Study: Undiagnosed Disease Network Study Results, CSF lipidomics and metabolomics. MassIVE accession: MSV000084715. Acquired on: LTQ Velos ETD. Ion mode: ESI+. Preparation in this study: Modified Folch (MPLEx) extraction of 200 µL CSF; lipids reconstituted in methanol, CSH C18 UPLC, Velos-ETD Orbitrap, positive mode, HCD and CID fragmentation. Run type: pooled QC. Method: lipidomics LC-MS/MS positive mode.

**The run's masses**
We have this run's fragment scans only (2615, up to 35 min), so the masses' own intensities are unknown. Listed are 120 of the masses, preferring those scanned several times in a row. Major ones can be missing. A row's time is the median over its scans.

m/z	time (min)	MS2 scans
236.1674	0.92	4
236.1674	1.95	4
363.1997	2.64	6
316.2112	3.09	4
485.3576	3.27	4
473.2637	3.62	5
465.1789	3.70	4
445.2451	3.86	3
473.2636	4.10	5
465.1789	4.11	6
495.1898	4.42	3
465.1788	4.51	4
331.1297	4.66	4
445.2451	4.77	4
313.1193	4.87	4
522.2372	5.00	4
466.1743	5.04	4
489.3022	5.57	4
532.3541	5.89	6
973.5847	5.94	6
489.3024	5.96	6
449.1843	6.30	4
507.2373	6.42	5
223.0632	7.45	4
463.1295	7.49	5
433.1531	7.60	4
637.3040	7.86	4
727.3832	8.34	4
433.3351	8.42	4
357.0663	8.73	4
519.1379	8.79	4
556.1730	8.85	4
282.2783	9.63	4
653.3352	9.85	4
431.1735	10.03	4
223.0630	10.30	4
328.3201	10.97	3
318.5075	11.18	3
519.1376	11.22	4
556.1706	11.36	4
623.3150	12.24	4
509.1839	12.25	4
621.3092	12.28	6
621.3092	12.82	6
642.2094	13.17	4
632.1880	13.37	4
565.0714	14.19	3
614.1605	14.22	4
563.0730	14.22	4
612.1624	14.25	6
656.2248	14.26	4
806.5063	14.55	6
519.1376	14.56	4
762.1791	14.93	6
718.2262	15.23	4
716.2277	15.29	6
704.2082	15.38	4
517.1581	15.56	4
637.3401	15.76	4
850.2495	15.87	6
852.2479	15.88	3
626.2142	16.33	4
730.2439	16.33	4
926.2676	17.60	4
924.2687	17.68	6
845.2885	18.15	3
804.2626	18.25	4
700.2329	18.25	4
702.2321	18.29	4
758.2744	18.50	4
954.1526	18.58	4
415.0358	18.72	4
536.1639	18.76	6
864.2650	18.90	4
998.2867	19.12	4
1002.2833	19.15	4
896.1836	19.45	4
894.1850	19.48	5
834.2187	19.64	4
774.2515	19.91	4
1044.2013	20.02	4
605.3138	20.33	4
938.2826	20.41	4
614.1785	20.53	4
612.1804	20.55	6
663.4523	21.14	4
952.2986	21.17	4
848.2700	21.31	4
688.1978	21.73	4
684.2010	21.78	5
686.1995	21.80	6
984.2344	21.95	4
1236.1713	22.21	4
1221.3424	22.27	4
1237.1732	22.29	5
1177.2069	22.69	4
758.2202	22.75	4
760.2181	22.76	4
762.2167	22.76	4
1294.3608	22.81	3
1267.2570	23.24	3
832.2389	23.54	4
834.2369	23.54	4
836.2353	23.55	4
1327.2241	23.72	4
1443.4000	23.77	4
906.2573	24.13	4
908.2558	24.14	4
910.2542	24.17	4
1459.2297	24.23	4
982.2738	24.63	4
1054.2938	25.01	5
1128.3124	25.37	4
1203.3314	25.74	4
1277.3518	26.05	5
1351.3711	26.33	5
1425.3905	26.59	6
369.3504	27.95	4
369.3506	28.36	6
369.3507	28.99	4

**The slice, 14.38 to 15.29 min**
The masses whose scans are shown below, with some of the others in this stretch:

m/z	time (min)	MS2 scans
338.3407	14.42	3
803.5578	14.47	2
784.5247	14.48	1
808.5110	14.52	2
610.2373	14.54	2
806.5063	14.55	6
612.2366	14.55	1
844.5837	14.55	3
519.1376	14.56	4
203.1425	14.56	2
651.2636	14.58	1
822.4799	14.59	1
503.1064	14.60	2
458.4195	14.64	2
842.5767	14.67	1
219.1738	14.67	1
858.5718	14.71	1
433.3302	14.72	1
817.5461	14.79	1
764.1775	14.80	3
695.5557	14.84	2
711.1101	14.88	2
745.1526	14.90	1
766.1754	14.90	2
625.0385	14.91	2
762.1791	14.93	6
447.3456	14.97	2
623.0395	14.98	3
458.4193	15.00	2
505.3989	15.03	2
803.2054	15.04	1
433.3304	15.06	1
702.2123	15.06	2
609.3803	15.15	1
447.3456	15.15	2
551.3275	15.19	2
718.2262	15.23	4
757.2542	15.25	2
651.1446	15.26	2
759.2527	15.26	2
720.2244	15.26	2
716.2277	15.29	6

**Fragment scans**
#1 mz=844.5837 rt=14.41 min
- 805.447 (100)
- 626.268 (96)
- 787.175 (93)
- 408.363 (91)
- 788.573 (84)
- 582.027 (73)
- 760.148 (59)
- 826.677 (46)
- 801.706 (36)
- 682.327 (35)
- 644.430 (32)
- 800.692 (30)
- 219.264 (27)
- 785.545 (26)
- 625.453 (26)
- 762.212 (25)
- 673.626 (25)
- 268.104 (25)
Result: Ion formula probably C49H83NO8P+. This scan alone may not settle the call. Much of the strong signal is not assigned to this ion.

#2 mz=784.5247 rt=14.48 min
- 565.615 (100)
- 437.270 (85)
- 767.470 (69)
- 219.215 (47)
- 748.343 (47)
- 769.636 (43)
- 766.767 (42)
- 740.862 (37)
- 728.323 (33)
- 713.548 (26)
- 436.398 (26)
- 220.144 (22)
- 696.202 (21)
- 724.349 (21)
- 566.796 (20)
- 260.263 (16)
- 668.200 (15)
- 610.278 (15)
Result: Ion formula probably C48H70N3O6+. Another ion of the same compound would help confirm this.

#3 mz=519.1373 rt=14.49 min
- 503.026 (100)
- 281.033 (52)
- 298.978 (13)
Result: Likely siloxane background ion. This scan alone may not settle the call. (p = 0.93)

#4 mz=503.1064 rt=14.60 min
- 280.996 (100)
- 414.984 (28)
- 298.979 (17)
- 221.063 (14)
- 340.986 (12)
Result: Likely siloxane background ion. This scan alone may not settle the call. (p = 0.93)

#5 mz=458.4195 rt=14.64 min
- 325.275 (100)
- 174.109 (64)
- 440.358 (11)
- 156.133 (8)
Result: Ion formula probably C27H56NO4+. This scan alone may not settle the call. Much of the strong signal is not assigned to this ion.

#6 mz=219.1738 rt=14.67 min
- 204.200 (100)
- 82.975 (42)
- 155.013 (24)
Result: Ion formula probably C15H23O+. This scan alone may not settle the call.

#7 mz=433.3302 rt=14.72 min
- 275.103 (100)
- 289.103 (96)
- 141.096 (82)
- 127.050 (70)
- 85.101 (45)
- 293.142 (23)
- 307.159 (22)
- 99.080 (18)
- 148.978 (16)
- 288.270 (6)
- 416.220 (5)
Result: Ion formula probably C27H45O4+. This scan alone may not settle the call. Much of the strong signal is not assigned to this ion.

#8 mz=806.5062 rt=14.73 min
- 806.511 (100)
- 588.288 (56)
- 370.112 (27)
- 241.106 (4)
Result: C48H69N3NaO6+; most likely C48H69N3O6 as [M+Na]+. No structure assigned. (p = 0.75) Class: Benzene and substituted derivatives. This scan alone may not settle the call.

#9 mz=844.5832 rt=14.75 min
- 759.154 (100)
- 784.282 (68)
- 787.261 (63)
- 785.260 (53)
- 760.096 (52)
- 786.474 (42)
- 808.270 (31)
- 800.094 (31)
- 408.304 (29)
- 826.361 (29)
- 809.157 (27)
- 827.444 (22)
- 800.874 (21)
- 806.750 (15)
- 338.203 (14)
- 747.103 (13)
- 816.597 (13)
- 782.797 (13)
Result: Ion formula probably C49H83NO8P+. This scan alone may not settle the call.

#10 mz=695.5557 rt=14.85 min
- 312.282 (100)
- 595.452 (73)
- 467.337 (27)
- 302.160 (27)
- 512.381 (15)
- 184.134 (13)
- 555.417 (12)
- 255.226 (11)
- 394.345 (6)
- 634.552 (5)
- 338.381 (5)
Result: Tentative formulas, best first: C40H75N2O7+, score 0.12.

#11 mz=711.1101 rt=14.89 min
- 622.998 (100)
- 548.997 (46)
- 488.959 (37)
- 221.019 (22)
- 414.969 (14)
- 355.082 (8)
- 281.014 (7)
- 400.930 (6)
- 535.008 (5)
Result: Likely siloxane background ion. This scan alone may not settle the call. (p = 0.93)

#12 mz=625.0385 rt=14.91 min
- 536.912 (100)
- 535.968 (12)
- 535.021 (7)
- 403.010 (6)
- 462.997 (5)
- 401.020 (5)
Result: Likely inorganic or metal-containing ion. This scan alone may not settle the call. (p = 0.78)

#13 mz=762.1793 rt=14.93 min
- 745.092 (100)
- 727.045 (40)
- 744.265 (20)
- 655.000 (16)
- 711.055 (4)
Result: Likely siloxane background ion. This scan alone may not settle the call. (p = 0.93)

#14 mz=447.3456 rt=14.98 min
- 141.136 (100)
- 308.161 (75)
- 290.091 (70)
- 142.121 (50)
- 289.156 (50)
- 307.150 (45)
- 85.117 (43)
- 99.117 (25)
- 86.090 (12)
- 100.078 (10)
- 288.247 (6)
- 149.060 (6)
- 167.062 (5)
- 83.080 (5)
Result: Ion formula probably C28H47O4+. This scan alone may not settle the call. Much of the strong signal is not assigned to this ion.

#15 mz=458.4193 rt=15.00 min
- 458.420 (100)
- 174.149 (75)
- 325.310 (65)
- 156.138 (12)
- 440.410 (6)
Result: Ion formula probably C27H56NO4+. This scan alone may not settle the call. (p = 0.86).
Annotated peaks:
156.138: C9H18NO+
174.149: C9H20NO2+
325.310: C21H41O2+
440.410: C27H54NO3+
458.420: C27H56NO4+ precursor

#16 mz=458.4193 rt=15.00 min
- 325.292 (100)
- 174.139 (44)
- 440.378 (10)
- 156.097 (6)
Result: Ion formula probably C27H56NO4+. This scan alone may not settle the call. Much of the strong signal is not assigned to this ion.

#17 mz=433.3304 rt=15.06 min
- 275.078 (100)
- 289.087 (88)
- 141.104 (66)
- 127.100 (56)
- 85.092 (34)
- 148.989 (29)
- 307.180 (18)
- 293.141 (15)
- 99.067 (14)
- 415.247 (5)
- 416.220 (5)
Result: Ion formula probably C27H45O4+. This scan alone may not settle the call. Much of the strong signal is not assigned to this ion.

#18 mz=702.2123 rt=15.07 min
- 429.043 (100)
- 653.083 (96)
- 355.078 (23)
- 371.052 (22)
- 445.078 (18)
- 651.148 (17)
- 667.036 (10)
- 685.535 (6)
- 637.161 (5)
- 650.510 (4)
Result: Likely siloxane background ion. This scan alone may not settle the call. (p = 0.93)

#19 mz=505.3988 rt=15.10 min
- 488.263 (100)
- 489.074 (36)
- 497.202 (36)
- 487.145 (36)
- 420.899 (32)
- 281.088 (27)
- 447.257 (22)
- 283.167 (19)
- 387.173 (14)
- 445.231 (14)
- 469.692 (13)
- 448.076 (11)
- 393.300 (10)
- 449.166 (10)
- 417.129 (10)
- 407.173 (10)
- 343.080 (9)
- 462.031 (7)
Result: Ion formula probably C30H53N2O4+. This scan alone may not settle the call. Much of the strong signal is not assigned to this ion.

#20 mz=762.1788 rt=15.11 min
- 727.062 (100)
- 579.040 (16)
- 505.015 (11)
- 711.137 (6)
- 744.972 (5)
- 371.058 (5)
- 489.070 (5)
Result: Likely siloxane background ion. This scan alone may not settle the call. (p = 0.93)

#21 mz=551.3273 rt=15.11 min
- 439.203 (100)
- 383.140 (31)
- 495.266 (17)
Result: Tentatively bis(2,4-ditert-butylphenyl) phenyl phosphate, CC(C)(C)c1ccc(OP(=O)(Oc2ccccc2)Oc2ccc(C(C)(C)C)cc2C(C)(C)C)c(C(C)(C)C)c1 (C34H47O4P, [M+H]+). (p = 0.55). Class: Organic phosphoric acids and derivatives.
Candidates for C34H47O4P [M+H]+, with the chance of each:
0.55 bis(2,4-ditert-butylphenyl) phenyl phosphate, CC(C)(C)c1ccc(OP(=O)(Oc2ccccc2)Oc2ccc(C(C)(C)C)cc2C(C)(C)C)c(C(C)(C)C)c1
0.45 none of these
Annotated peaks:
383.140: C22H24O4P+
439.203: C26H32O4P+
495.266: C30H40O4P+

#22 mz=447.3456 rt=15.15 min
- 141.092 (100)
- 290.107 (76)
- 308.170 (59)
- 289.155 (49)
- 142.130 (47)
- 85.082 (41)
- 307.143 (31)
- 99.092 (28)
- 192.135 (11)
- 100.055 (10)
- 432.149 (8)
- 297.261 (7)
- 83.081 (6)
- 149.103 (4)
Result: Ion formula probably C28H47O4+. This scan alone may not settle the call. Much of the strong signal is not assigned to this ion.

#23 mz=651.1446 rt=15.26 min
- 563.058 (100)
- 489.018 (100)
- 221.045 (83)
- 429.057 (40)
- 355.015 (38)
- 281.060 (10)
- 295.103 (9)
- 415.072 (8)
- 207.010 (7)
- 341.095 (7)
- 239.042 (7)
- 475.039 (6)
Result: Likely siloxane background ion. This scan alone may not settle the call. (p = 0.93)

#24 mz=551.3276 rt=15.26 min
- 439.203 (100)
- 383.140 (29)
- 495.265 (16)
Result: Tentatively bis(2,4-ditert-butylphenyl) phenyl phosphate, CC(C)(C)c1ccc(OP(=O)(Oc2ccccc2)Oc2ccc(C(C)(C)C)cc2C(C)(C)C)c(C(C)(C)C)c1 (C34H47O4P, [M+H]+). (p = 0.55). Class: Organic phosphoric acids and derivatives.
Candidates for C34H47O4P [M+H]+, with the chance of each:
0.55 bis(2,4-ditert-butylphenyl) phenyl phosphate, CC(C)(C)c1ccc(OP(=O)(Oc2ccccc2)Oc2ccc(C(C)(C)C)cc2C(C)(C)C)c(C(C)(C)C)c1
0.45 none of these
Annotated peaks:
383.140: C22H24O4P+
439.203: C26H32O4P+
495.265: C30H40O4P+

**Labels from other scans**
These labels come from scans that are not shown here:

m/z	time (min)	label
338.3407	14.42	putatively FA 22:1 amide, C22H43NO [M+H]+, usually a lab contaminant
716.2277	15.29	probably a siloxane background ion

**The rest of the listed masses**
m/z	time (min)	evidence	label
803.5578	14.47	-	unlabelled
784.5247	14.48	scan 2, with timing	probably [M+H]+ of the molecule that gives 806.5063 (C48H69N3O6)
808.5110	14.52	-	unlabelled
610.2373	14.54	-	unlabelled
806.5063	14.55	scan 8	probably C48H69N3O6 [M+Na]+
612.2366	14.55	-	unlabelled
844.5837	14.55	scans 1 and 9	tentatively C49H83NO8P+ (the spectrum may be mixed)
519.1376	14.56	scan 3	probably a siloxane background ion
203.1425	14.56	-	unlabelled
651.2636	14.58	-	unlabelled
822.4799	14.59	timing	probably [M+K]+ of the molecule that gives 806.5063 (C48H69N3O6)
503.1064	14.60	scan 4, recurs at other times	probably a siloxane background ion (perhaps background, or a peak's tail)
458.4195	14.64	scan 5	tentatively C27H56NO4+ (the spectrum may be mixed)
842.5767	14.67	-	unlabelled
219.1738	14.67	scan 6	tentatively C15H23O+
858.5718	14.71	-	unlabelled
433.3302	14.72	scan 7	tentatively C27H45O4+ (the spectrum may be mixed)
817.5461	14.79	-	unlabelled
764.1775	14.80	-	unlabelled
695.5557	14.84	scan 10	unlabelled
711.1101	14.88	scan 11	probably a siloxane background ion
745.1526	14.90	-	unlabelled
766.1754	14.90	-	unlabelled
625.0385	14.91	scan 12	probably an inorganic or metal-containing ion
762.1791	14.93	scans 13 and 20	probably a siloxane background ion
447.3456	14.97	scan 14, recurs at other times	tentatively C28H47O4+ (the spectrum may be mixed) (perhaps background, or a peak's tail)
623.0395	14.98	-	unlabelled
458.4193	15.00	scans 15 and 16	tentatively C27H56NO4+
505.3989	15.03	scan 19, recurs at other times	tentatively C30H53N2O4+ (the spectrum may be mixed) (perhaps background, or a peak's tail)
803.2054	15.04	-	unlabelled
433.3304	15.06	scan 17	tentatively C27H45O4+ (the spectrum may be mixed)
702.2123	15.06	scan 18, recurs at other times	probably a siloxane background ion (perhaps background, or a peak's tail)
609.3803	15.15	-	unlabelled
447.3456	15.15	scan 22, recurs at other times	tentatively C28H47O4+ (the spectrum may be mixed) (perhaps background, or a peak's tail)
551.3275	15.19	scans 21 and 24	tentatively bis(2,4-ditert-butylphenyl) phenyl phosphate, C34H47O4P [M+H]+, usually a lab contaminant
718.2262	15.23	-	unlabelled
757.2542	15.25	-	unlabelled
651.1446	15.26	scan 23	probably a siloxane background ion
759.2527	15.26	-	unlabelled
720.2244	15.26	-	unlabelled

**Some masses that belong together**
- At 14.55 min, 3 masses probably come from one molecule, C48H69N3O6: 806.5063 [M+Na]+, 784.5247 [M+H]+ and 822.4799 [M+K]+.